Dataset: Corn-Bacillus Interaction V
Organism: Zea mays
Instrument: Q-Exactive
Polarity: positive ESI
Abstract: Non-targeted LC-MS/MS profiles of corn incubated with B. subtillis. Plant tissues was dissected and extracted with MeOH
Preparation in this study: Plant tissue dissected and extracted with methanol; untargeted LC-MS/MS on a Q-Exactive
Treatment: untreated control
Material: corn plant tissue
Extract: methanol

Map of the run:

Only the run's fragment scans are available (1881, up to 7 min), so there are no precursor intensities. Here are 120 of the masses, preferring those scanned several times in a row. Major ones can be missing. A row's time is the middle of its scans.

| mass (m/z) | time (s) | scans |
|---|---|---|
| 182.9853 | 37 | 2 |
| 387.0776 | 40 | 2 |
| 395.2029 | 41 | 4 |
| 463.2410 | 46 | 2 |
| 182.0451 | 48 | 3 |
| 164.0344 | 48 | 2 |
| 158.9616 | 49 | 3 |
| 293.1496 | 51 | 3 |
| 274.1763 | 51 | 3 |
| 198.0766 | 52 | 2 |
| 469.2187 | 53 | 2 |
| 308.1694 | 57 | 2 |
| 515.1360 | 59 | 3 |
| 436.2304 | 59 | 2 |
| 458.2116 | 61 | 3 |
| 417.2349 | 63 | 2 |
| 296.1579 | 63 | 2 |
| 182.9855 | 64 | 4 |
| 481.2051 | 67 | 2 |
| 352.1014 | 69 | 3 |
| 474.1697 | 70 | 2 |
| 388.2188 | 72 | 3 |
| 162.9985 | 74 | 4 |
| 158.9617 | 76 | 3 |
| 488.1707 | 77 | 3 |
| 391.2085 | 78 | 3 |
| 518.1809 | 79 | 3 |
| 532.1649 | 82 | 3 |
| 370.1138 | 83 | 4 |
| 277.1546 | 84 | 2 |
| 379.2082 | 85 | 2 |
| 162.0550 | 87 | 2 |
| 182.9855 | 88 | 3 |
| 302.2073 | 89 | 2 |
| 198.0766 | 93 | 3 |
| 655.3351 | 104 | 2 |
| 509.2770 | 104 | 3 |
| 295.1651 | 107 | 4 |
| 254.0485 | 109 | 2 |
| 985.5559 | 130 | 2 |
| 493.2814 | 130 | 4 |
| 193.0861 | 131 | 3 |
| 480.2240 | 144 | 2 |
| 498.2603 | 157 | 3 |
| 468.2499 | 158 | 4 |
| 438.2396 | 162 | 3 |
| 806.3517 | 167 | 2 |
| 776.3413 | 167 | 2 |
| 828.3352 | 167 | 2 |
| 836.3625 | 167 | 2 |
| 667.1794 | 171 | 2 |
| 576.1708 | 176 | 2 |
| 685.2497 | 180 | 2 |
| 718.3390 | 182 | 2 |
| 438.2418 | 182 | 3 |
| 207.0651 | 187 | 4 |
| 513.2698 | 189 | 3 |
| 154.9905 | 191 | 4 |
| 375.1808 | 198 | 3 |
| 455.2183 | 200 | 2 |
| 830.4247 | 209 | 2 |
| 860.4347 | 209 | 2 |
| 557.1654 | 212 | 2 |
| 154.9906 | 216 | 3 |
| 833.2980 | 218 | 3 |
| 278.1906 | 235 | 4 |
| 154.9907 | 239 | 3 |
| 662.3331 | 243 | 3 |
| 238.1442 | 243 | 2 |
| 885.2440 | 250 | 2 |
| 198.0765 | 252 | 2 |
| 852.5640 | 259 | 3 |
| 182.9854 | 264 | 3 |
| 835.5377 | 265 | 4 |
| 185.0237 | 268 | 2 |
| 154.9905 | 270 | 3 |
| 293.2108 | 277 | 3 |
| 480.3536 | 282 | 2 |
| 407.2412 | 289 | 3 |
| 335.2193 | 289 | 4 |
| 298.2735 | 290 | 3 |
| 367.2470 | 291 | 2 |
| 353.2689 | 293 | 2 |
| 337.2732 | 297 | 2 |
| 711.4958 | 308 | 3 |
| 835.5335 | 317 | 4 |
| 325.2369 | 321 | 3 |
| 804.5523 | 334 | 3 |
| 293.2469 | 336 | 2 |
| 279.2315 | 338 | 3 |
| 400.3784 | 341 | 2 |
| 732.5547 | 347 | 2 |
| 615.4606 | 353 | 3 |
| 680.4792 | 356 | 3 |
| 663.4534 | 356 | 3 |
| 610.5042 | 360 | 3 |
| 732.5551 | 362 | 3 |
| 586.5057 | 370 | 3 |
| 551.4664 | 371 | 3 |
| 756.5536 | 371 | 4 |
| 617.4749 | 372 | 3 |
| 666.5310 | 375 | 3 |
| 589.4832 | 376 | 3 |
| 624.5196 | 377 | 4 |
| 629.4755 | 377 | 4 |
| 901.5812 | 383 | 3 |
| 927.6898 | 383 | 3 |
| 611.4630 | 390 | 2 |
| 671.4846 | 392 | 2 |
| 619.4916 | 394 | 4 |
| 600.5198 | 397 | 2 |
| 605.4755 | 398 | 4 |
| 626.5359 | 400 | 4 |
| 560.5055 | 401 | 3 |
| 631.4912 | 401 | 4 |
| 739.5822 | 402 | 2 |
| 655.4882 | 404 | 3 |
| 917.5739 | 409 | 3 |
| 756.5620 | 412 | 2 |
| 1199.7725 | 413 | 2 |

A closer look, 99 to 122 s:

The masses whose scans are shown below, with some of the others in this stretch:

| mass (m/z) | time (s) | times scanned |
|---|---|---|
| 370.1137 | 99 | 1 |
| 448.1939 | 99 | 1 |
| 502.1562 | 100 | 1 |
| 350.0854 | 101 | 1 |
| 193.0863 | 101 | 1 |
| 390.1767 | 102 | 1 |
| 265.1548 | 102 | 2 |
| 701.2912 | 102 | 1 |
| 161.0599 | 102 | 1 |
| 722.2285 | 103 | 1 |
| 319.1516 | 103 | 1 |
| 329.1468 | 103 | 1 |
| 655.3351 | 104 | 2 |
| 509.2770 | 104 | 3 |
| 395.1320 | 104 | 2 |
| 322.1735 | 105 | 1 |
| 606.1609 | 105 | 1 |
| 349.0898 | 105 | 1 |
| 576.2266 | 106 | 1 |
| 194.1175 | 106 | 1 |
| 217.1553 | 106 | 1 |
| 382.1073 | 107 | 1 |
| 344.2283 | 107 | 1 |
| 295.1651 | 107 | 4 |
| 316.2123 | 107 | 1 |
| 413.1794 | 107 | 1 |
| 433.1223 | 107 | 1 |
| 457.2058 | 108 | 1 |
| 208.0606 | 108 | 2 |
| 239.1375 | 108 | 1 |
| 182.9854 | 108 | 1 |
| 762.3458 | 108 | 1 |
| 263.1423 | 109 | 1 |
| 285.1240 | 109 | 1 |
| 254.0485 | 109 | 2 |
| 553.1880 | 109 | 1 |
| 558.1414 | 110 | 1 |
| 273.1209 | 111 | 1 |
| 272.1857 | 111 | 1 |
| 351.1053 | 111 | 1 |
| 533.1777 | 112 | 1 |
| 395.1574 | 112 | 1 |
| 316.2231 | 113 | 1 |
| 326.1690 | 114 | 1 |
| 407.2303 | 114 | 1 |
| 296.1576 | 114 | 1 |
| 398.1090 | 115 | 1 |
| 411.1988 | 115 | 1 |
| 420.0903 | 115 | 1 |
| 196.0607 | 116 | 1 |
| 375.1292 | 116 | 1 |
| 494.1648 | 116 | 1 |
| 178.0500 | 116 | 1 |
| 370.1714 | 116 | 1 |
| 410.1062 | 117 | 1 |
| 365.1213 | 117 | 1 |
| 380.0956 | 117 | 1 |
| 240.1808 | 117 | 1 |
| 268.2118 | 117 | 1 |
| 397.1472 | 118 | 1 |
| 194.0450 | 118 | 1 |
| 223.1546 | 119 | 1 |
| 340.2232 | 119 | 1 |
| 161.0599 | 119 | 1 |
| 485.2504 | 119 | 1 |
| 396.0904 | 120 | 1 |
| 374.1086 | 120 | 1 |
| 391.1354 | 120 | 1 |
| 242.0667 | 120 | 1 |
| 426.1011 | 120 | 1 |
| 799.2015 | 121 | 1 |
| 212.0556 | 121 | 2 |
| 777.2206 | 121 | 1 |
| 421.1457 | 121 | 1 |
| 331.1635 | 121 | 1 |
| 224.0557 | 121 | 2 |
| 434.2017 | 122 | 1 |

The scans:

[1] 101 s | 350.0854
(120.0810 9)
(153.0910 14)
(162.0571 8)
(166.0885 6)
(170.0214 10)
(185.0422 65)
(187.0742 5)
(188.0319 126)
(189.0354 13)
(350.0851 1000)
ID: C14H17NNaO8+; most likely C14H17NO8 as [M+Na]+. No structure assigned. This scan alone may not settle the call.
Candidates for C14H17NO8 [M+Na]+, with the chance of each: HBOA + O-Hex, O=C1Nc2ccccc2OC1OC1OC(CO)C(O)C(O)C1O 31%; O=C1Oc2ccccc2NC1OC1OC(CO)C(O)C(O)C1O 5%; other 64%
Peak assignments: 350.0851: C14H17NNaO8+ (precursor); 188.0319: C8H7NNaO3+; 187.0742: C10H12NaO2+; 185.0422: C6H10NaO5+; 170.0214: C8H5NNaO2+; 153.0910: C9H13O2+; 120.0810: C8H10N+

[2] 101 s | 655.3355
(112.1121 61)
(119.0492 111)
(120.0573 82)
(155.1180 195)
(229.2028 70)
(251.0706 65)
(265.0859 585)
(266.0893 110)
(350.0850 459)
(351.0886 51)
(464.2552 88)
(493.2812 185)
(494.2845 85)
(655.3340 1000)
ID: C34H47N4O9+; most likely C34H46N4O9 as [M+H]+. No structure assigned.
Peak assignments: 655.3340: C34H47N4O9+ (precursor); 493.2812: C28H37N4O4+; 464.2552: C27H34N3O4+; 265.0859: C17H13O3+; 251.0706: C16H11O3+; 229.2028: C11H25N4O+; 155.1180: C8H15N2O+; 120.0573: C8H8O+•; 119.0492: C8H7O+; 112.1121: C7H14N+

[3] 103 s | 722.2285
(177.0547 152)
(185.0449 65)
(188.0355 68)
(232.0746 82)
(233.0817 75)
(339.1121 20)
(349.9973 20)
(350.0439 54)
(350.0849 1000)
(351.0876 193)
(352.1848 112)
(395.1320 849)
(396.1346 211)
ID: Tentative composition C31H41NNaO17+.
Peak assignments: 350.0849: C14H17NNaO8+; 233.0817: C13H13O4+; 188.0355: C10H6NO3+; 185.0449: C8H9O5+; 177.0547: C10H9O3+

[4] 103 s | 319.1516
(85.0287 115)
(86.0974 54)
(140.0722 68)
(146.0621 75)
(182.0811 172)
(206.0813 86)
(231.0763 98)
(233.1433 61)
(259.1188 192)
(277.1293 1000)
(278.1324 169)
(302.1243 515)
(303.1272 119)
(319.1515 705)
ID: Tentative composition C14H19N6O3+.
Peak assignments: 319.1515: C14H19N6O3+ (precursor); 302.1243: C14H16N5O3+ (NH3 lost); 277.1293: C13H17N4O3+ (CH2N2 lost); 259.1188: C13H15N4O2+ (CH4N2O lost); 231.0763: C12H11N2O3+ (C2H8N4 lost); 206.0813: C11H12NO3+; 182.0811: C9H12NO3+; 86.0974: C5H12N+; 85.0287: C4H5O2+

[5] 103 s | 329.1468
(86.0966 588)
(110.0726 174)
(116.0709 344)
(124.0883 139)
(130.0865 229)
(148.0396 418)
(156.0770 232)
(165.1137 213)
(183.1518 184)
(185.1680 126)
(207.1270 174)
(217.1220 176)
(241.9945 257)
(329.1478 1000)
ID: Low-mass fragments fit 116.0709 C5H10NO2+, 86.0966 C5H12N+.

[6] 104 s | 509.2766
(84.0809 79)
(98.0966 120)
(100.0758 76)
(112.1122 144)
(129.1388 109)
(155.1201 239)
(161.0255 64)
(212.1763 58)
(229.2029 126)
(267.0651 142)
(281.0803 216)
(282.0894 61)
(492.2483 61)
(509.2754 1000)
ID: C28H37N4O5+; most likely C28H36N4O5 as [M+H]+. No structure assigned.
Peak assignments: 509.2754: C28H37N4O5+ (precursor); 492.2483: C28H34N3O5+ (NH3 lost); 282.0894: C17H14O4+•; 281.0803: C17H13O4+; 229.2029: C11H25N4O+; 212.1763: C11H22N3O+; 129.1388: C7H17N2+; 112.1122: C7H14N+; 100.0758: C5H10NO+; 98.0966: C6H12N+; 84.0809: C5H10N+

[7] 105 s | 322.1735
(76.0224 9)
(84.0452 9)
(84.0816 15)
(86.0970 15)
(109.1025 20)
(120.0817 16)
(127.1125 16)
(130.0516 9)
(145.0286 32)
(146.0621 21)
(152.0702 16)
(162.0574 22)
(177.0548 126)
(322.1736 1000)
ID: C14H25N3NaO4+; most likely C14H25N3O4 as [M+Na]+. No structure assigned. This ion alone may not settle the call.
Peak assignments: 322.1736: C14H25N3NaO4+ (precursor); 177.0548: C10H9O3+; 152.0702: C8H10NO2+; 145.0286: C9H5O2+; 127.1125: C8H15O+; 120.0817: C8H10N+; 86.0970: C5H12N+; 84.0816: C5H10N+; 84.0452: C4H6NO+

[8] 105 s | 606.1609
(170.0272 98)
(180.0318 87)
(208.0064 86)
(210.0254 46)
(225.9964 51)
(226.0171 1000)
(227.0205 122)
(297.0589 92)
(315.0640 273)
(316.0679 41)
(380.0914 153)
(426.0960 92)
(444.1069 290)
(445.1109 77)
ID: Tentative composition C23H32N3O14S+.
Peak assignments: 444.1069: C17H22N3O9S+; 426.0960: C17H20N3O8S+; 226.0171: C9H8NO4S+; 210.0254: C5H8NO8+; 208.0064: C9H6NO3S+; 170.0272: C7H8NO2S+

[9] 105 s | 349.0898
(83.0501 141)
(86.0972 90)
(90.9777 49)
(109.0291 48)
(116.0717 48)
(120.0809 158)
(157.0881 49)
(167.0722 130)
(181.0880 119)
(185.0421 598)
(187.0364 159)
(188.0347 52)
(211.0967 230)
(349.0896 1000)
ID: Losses from the precursor: C6H10O5 to 187.0364. Low-mass fragments fit 120.0809 C8H10N+, 116.0717 C5H10NO2+, 109.0291 C6H5O2+, 86.0972 C5H12N+, 83.0501 C5H7O+.

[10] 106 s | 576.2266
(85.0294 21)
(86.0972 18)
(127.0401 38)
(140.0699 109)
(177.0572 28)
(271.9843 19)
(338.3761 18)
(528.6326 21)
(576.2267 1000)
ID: Low-mass fragments fit 86.0972 C5H12N+, 85.0294 C4H5O2+. Formula candidates: C23H39NNaO14+ 0.17.

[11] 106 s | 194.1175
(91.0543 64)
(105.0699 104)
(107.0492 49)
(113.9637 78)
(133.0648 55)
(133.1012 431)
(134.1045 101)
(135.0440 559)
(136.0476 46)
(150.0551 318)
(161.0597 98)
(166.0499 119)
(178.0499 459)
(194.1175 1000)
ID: Tentative composition C11H16NO2+.
Peak assignments: 194.1175: C11H16NO2+ (precursor); 150.0551: C8H8NO2+ (C3H8 lost); 135.0440: C8H7O2+ (C3H9N lost); 133.1012: C10H13+ (CH3NO2 lost); 133.0648: C9H9O+ (C2H7NO lost); 107.0492: C7H7O+ (C4H9NO lost); 105.0699: C8H9+ (C3H7NO2 lost); 91.0543: C7H7+

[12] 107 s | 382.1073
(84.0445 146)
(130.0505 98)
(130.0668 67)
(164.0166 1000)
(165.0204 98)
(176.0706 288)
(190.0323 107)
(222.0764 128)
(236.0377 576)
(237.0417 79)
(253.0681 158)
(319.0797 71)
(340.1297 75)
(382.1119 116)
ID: Tentative composition C16H20N3O6S+.
Peak assignments: 236.0377: C11H10NO3S+; 222.0764: C11H12NO4+; 190.0323: C10H8NOS+; 176.0706: C10H10NO2+; 164.0166: C8H6NOS+; 130.0505: C5H8NO3+; 84.0445: C4H6NO+

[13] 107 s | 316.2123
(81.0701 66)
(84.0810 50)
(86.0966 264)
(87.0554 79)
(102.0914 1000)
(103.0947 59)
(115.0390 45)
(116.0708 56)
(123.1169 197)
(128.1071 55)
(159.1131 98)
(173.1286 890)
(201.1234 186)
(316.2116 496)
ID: Tentative composition C16H30NO5+. This scan alone may not settle the call.
Peak assignments: 316.2116: C16H30NO5+ (precursor); 128.1071: C7H14NO+; 123.1169: C9H15+; 116.0708: C5H10NO2+; 115.0390: C5H7O3+; 102.0914: C5H12NO+; 86.0966: C5H12N+; 84.0810: C5H10N+; 81.0701: C6H9+

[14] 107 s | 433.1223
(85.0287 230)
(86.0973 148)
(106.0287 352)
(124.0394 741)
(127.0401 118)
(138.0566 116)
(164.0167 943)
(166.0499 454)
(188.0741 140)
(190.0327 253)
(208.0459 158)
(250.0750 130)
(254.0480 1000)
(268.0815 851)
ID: Low-mass fragments fit 127.0401 C6H7O3+, 86.0973 C5H12N+, 85.0287 C4H5O2+.

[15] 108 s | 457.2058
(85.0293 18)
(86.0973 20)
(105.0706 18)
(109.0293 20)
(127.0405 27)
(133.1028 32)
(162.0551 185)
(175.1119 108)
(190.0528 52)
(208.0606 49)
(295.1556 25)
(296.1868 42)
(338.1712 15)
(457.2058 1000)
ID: Low-mass fragments fit 109.0293 C6H5O2+, 105.0706 C8H9+, 86.0973 C5H12N+, 85.0293 C4H5O2+.

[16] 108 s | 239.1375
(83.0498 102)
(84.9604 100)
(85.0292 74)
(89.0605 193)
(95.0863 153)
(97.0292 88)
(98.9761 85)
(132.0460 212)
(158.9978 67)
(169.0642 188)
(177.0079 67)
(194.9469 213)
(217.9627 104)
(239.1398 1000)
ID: Low-mass fragments fit 95.0863 C7H11+, 89.0605 C4H9O2+, 85.0292 C4H5O2+, 83.0498 C5H7O+.

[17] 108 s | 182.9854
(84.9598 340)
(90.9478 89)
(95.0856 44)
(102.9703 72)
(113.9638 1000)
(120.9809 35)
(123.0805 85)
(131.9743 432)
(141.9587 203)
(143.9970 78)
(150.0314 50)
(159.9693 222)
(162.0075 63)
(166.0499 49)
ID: Likely inorganic or metal-containing ion.

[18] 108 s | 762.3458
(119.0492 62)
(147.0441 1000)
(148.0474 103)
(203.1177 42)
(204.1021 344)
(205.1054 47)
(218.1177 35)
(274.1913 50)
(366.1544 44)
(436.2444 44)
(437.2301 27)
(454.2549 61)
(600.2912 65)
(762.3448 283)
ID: C37H52N3O14+; most likely C37H51N3O14 as [M+H]+. No structure assigned.
Candidates for C37H51N3O14 [M+H]+, with the chance of each: O=C(C=Cc1ccc(OC2OC(CO)C(O)C(O)C2O)cc1)NCCCCNCCCNC(=O)C=Cc1ccc(OC2OC(CO)C(O)C(O)C2O)cc1 (in silico) 13%; other 87%
Peak assignments: 762.3448: C37H52N3O14+ (precursor); 600.2912: C31H42N3O9+; 454.2549: C22H36N3O7+; 436.2444: C22H34N3O6+; 366.1544: C18H24NO7+; 274.1913: C16H24N3O+; 204.1021: C12H14NO2+; 203.1177: C12H15N2O+; 147.0441: C9H7O2+; 119.0492: C8H7O+

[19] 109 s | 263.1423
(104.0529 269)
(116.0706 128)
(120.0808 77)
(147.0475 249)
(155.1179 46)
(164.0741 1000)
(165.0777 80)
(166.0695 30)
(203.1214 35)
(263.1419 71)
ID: C11H23N2O3S+; most likely C11H22N2O3S as [M+H]+. No structure assigned. Likely class: Carboxylic acids and derivatives.
Candidates for C11H22N2O3S [M+H]+, with the chance of each: COC(=O)C(CCSC)NC(=O)C(N)C(C)C (in silico) 19%; other 81%
Peak assignments: 263.1419: C11H23N2O3S+ (precursor); 164.0741: C6H14NO2S+ (C5H9NO lost); 155.1179: C8H15N2O+; 147.0475: C6H11O2S+; 120.0808: C8H10N+; 116.0706: C5H10NO2+; 104.0529: C4H10NS+

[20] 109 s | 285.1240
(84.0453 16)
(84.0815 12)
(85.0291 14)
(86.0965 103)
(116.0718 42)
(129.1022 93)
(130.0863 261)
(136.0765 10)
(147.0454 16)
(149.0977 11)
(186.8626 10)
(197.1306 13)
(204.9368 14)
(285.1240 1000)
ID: Elutes with scan 19, and the two masses fit one molecule, C11H22N2O3S, as [M+H]+ there and [M+Na]+ here. The ion is then C11H22N2NaO3S+.
Peak assignments: 285.1240: C11H22N2NaO3S+ (precursor); 130.0863: C6H12NO2+; 129.1022: C6H13N2O+; 86.0965: C5H12N+; 85.0291: C4H5O2+; 84.0815: C5H10N+; 84.0453: C4H6NO+

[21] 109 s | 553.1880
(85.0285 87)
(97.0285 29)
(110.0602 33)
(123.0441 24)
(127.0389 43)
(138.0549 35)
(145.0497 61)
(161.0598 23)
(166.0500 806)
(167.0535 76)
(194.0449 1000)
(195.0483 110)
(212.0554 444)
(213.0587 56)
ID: Tentatively DIBOA dihexose, COc1ccc2c(c1)OC(OC1OC(CO)C(O)C(OC3OC(CO)C(O)C(O)C3O)C1O)C(=O)N2O or a related isomer (C21H29NO15, [M+NH4]+).
Candidates for C21H29NO15 [M+NH4]+, with the chance of each: DIBOA dihexose, COc1ccc2c(c1)OC(OC1OC(CO)C(O)C(OC3OC(CO)C(O)C(O)C3O)C1O)C(=O)N2O 26%; COc1ccc2c(c1)OC(OC1OC(CO)C(O)C(O)C1O)C(=O)N2OC1OC(CO)C(O)C(O)C1O 13%; COc1ccc2c(c1)OC(OC1OC(COC3OC(CO)C(O)C(O)C3O)C(O)C(O)C1O)C(=O)N2O (in silico) 5%; COc1ccc2c(c1)OC(OC1OC(CO)C(OC3OC(CO)C(O)C(O)C3O)C(O)C1O)C(=O)N2O (in silico) 3%; DIMBOA + O-Hex-Hex, COc1ccc2c(c1)OC(OC1OC(CO)C(O)C(O)C1OC1OC(CO)C(O)C(O)C1O)C(=O)N2O (in silico) 3%; other 50%
Peak assignments: 212.0554: C9H10NO5+; 194.0449: C9H8NO4+; 166.0500: C8H8NO3+; 145.0497: C6H9O4+; 127.0389: C6H7O3+; 85.0285: C4H5O2+

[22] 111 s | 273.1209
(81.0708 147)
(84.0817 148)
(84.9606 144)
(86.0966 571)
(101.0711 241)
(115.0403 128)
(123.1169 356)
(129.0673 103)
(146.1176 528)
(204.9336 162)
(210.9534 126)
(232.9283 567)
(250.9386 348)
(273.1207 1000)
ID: Low-mass fragments fit 123.1169 C9H15+, 101.0711 C4H9N2O+, 86.0966 C5H12N+, 84.0817 C5H10N+, 81.0708 C6H9+.

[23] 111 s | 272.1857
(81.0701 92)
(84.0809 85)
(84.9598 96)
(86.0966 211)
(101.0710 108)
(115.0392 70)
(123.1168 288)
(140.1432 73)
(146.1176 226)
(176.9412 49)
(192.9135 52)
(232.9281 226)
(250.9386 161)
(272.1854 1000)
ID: Tentative composition C14H26NO4+.
Candidates for C14H25NO4 [M+H]+, with the chance of each: CC1(C)CC(OC(=O)CCCC(=O)O)CC(C)(C)N1 23%; COC(=O)CCC(=O)OC1CC(C)(C)NC(C)(C)C1 4%; other 73%
Peak assignments: 272.1854: C14H26NO4+ (precursor); 146.1176: C7H16NO2+; 140.1432: C9H18N+; 123.1168: C9H15+; 115.0392: C5H7O3+; 86.0966: C5H12N+; 84.0809: C5H10N+; 81.0701: C6H9+

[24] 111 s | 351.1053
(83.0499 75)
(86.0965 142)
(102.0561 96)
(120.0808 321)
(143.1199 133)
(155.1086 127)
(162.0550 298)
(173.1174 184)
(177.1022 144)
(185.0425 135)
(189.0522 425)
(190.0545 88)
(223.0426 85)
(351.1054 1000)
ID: Losses from the precursor: C6H10O5 to 189.0522. Low-mass fragments fit 120.0808 C8H10N+, 86.0965 C5H12N+, 83.0499 C5H7O+.

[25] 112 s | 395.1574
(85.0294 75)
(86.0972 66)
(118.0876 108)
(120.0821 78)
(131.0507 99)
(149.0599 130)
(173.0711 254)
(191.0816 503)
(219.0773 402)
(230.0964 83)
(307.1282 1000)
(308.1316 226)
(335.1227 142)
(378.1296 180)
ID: Losses from the precursor: NH3 to 378.1296. Low-mass fragments fit 86.0972 C5H12N+, 85.0294 C4H5O2+.

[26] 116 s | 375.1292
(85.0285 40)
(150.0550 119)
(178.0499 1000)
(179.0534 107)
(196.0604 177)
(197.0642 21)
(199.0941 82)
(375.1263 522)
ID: Tentative composition C16H23O10+. This ion alone may not settle the call. Some main peaks are unassigned, so the spectrum may be mixed.

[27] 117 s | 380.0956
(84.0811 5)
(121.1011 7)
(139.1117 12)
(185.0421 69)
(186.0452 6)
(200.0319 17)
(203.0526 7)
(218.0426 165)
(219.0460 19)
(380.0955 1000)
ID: [M+Na]+ of C15H19NO9; probably HMBOA + O-Hex, COc1ccc2c(c1)OC(OC1OC(CO)C(O)C(O)C1O)C(=O)N2 or a near isomer.
Peak assignments: 380.0955: C15H19NNaO9+ (precursor); 218.0426: C9H9NNaO4+; 200.0319: C9H7NNaO3+; 185.0421: C6H10NaO5+; 139.1117: C9H15O+; 121.1011: C9H13+

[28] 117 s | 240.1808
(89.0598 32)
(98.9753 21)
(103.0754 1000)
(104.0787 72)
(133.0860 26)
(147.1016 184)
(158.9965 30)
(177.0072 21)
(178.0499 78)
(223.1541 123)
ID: Tetraglyme, COCCOCCOCCOCCOC; C10H22O5, [M+NH4]+. No standard was run.
Candidates for C10H22O5 [M+NH4]+, with the chance of each: Tetraglyme, COCCOCCOCCOCCOC 95%; other 5%
Peak assignments: 223.1541: C10H23O5+ (NH3 lost); 147.1016: C7H15O3+ (piece *CCOCCOCCOC); 103.0754: C5H11O2+ (piece *CCOCCOC)

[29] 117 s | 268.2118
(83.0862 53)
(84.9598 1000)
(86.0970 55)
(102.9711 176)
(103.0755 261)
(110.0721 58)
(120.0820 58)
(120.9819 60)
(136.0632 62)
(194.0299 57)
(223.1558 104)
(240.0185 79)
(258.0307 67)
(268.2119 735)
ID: Tentative composition C12H30NO5+. This scan alone may not settle the call.

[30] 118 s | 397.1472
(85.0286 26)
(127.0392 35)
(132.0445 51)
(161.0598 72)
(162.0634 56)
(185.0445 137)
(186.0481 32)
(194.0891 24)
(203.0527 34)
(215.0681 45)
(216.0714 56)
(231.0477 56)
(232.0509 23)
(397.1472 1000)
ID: C17H26NaO9+; most likely C17H26O9 as [M+Na]+. No structure assigned.
Peak assignments: 397.1472: C17H26NaO9+ (precursor); 231.0477: C7H12NaO7+; 215.0681: C11H12NaO3+; 203.0527: C6H12NaO6+; 185.0445: C8H9O5+; 161.0598: C10H9O2+; 127.0392: C6H7O3+; 85.0286: C4H5O2+

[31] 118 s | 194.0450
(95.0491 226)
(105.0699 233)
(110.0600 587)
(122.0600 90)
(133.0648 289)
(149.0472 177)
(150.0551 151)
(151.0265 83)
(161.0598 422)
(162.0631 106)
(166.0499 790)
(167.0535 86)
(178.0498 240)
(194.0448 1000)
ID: Composition C9H8NO4+; not identified further.
Peak assignments: 194.0448: C9H8NO4+ (precursor); 166.0499: C8H8NO3+ (CO lost); 151.0265: C7H5NO3+•; 150.0551: C8H8NO2+ (CO2 lost); 149.0472: C8H7NO2+•; 122.0600: C7H8NO+ (C2O3 lost); 110.0600: C6H8NO+ (C3O3 lost); 95.0491: C6H7O+ (C3HNO3 lost)

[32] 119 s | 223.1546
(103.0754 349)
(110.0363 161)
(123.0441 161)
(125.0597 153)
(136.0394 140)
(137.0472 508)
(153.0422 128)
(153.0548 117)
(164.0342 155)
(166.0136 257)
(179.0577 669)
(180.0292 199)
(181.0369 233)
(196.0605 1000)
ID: Appears at about the same time as scan 28, and together they fit one molecule, C10H22O5, as [M+NH4]+ there and [M+H]+ here. The ion is then C10H23O5+.

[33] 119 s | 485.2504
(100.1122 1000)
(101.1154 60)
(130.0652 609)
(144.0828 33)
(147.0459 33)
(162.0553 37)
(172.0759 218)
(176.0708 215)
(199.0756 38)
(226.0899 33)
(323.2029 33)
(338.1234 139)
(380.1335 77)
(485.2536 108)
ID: Low-mass fragments fit 130.0652 C9H8N+, 100.1122 C6H14N+.

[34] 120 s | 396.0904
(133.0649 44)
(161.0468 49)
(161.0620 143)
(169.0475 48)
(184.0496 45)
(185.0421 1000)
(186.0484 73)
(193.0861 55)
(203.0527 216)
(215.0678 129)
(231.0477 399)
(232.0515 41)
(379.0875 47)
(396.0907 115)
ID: [M+Na]+ of C15H19NO10; probably DIMBOA + O-Hex, COc1ccc2c(c1)OC(OC1OC(CO)C(O)C(O)C1O)C(=O)N2O or a near isomer.
Peak assignments: 396.0907: C15H19NNaO10+ (precursor); 231.0477: C7H12NaO7+; 215.0678: C11H12NaO3+; 203.0527: C6H12NaO6+; 193.0861: C11H13O3+; 185.0421: C6H10NaO5+; 169.0475: C6H10NaO4+; 133.0649: C9H9O+

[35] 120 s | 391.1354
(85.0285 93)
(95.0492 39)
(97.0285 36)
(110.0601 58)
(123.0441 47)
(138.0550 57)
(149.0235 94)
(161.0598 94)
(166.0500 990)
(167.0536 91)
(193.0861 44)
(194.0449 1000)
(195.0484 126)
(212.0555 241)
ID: Elutes with scan 34, and the two masses fit one molecule, C15H19NO10, as [M+Na]+ there and [M+NH4]+ here. DIMBOA + O-Hex, COc1ccc2c(c1)OC(OC1OC(CO)C(O)C(O)C1O)C(=O)N2O or a close isomer (C15H19NO10, [M+NH4]+). Likely class: Organooxygen compounds.
Peak assignments: 212.0555: C9H10NO5+; 194.0449: C9H8NO4+; 193.0861: C11H13O3+; 166.0500: C8H8NO3+; 161.0598: C10H9O2+; 149.0235: C8H5O3+; 138.0550: C7H8NO2+; 123.0441: C7H7O2+; 110.0601: C6H8NO+; 85.0285: C4H5O2+

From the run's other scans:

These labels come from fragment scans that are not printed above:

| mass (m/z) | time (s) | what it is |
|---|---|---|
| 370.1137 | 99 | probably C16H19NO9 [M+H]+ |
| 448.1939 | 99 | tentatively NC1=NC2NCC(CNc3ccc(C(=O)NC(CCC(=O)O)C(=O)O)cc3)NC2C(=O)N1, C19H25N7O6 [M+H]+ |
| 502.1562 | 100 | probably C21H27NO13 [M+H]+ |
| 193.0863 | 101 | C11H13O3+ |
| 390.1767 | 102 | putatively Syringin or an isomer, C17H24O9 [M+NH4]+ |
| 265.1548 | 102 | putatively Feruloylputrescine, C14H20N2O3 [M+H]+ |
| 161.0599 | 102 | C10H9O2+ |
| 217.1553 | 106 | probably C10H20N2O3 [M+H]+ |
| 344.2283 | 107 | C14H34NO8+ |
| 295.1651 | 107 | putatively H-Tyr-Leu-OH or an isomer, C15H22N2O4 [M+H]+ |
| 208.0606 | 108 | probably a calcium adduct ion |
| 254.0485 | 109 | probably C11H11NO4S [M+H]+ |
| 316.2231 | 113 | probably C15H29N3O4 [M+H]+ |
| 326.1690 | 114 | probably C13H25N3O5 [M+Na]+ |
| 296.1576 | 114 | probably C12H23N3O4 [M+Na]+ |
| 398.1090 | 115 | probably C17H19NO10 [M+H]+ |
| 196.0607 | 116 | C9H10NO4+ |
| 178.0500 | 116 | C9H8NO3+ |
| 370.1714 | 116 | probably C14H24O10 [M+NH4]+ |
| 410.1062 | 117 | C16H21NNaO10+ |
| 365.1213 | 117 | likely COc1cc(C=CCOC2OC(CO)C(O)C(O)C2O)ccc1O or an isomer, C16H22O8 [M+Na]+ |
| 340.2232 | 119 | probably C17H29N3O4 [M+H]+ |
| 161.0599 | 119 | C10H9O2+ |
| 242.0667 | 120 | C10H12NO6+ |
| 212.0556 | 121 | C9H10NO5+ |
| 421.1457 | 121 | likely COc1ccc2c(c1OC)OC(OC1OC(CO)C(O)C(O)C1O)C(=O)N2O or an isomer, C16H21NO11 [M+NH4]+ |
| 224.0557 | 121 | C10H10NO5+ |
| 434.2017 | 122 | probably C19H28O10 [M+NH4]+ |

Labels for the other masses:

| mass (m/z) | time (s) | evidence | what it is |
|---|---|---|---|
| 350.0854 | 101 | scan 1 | probably C14H17NO8 [M+Na]+ |
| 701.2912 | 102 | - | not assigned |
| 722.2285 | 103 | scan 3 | tentatively C31H41NNaO17+ |
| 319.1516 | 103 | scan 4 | tentatively C14H19N6O3+ |
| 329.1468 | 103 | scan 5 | not assigned |
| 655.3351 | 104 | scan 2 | probably C34H46N4O9 [M+H]+ |
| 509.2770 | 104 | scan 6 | probably C28H36N4O5 [M+H]+ |
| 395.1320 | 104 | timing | probably [M+Na]+ of the molecule that gives 390.1767 (putatively Syringin or an isomer) |
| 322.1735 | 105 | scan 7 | probably C14H25N3O4 [M+Na]+ |
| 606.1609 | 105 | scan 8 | tentatively C23H32N3O14S+ |
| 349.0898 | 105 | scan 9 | not assigned |
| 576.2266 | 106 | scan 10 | not assigned |
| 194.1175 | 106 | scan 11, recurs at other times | tentatively C11H16NO2+ (perhaps background, or a peak's tail) |
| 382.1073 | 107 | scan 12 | tentatively C16H20N3O6S+ |
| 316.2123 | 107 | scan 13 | tentatively C16H30NO5+ |
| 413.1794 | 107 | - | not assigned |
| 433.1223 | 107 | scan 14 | not assigned |
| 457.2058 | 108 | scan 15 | not assigned |
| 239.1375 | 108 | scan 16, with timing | probably [M+Na]+ of the molecule that gives 217.1553 (C10H20N2O3) |
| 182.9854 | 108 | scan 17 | probably an inorganic or metal-containing ion |
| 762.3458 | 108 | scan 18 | probably C37H51N3O14 [M+H]+ |
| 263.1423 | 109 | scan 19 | probably C11H22N2O3S [M+H]+ |
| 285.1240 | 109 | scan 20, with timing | probably [M+Na]+ of the molecule that gives 263.1423 (C11H22N2O3S) |
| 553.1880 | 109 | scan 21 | tentatively DIBOA dihexose or an isomer, C21H29NO15 [M+NH4]+ |
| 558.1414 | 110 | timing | probably [M+Na]+ of the molecule that gives 553.1880 (tentatively DIBOA dihexose or an isomer) |
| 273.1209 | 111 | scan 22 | not assigned |
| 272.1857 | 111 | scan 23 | tentatively C14H26NO4+ |
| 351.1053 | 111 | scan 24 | not assigned |
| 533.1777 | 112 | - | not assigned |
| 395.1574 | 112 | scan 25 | not assigned |
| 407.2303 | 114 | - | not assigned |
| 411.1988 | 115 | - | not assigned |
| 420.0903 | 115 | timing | probably [M+Na]+ of the molecule that gives 398.1090 (C17H19NO10) |
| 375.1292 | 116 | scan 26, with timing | tentatively C16H23O10+ (the spectrum may be mixed), though it may just be [M+Na]+ of the molecule that gives 370.1714 (C14H24O10) |
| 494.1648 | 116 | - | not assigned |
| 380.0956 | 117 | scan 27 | likely HMBOA + O-Hex or an isomer, C15H19NO9 [M+Na]+ |
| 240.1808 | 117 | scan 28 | Tetraglyme, C10H22O5 [M+NH4]+, usually a lab contaminant |
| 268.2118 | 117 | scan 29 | tentatively C12H30NO5+ |
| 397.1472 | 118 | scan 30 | probably C17H26O9 [M+Na]+ |
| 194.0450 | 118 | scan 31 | C9H8NO4+ |
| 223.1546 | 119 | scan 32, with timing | probably [M+H]+ of the molecule that gives 240.1808 (Tetraglyme), usually a lab contaminant |
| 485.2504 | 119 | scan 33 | not assigned |
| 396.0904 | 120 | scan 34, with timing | probably [M+Na]+ of the molecule that gives 391.1354 (DIMBOA + O-Hex or an isomer) |
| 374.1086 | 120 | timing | probably [M+H]+ of the molecule that gives 391.1354 (DIMBOA + O-Hex or an isomer) |
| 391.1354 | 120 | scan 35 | DIMBOA + O-Hex or an isomer, C15H19NO10 [M+NH4]+ |
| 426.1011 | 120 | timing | probably [M+Na]+ of the molecule that gives 421.1457 (C16H21NO11) |
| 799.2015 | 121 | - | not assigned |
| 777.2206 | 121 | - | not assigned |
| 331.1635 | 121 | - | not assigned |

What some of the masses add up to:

- At 102 s, 2 masses probably come from one molecule, putatively Syringin or an isomer (C17H24O9): 390.1767 [M+NH4]+ and 395.1320 [M+Na]+.
- At 106 s, 2 masses probably come from one molecule, C10H20N2O3: 217.1553 [M+H]+ and 239.1375 [M+Na]+.
- At 109 s, 2 masses probably come from one molecule, C11H22N2O3S: 263.1423 [M+H]+ and 285.1240 [M+Na]+.
- At 109 s, 2 masses probably come from one molecule, tentatively DIBOA dihexose or an isomer (C21H29NO15): 553.1880 [M+NH4]+ and 558.1414 [M+Na]+.
- At 115 s, 2 masses probably come from one molecule, C17H19NO10: 398.1090 [M+H]+ and 420.0903 [M+Na]+.
- At 117 s, 2 masses probably come from one molecule, Tetraglyme (C10H22O5), usually a lab contaminant: 240.1808 [M+NH4]+ and 223.1546 [M+H]+.
- At 120 s, 3 masses probably come from one molecule, DIMBOA + O-Hex or an isomer (C15H19NO10): 391.1354 [M+NH4]+, 374.1086 [M+H]+ and 396.0904 [M+Na]+.
- At 121 s, 2 masses probably come from one molecule, likely COc1ccc2c(c1OC)OC(OC1OC(CO)C(O)C(O)C1O)C(=O)N2O or an isomer (C16H21NO11): 421.1457 [M+NH4]+ and 426.1011 [M+Na]+.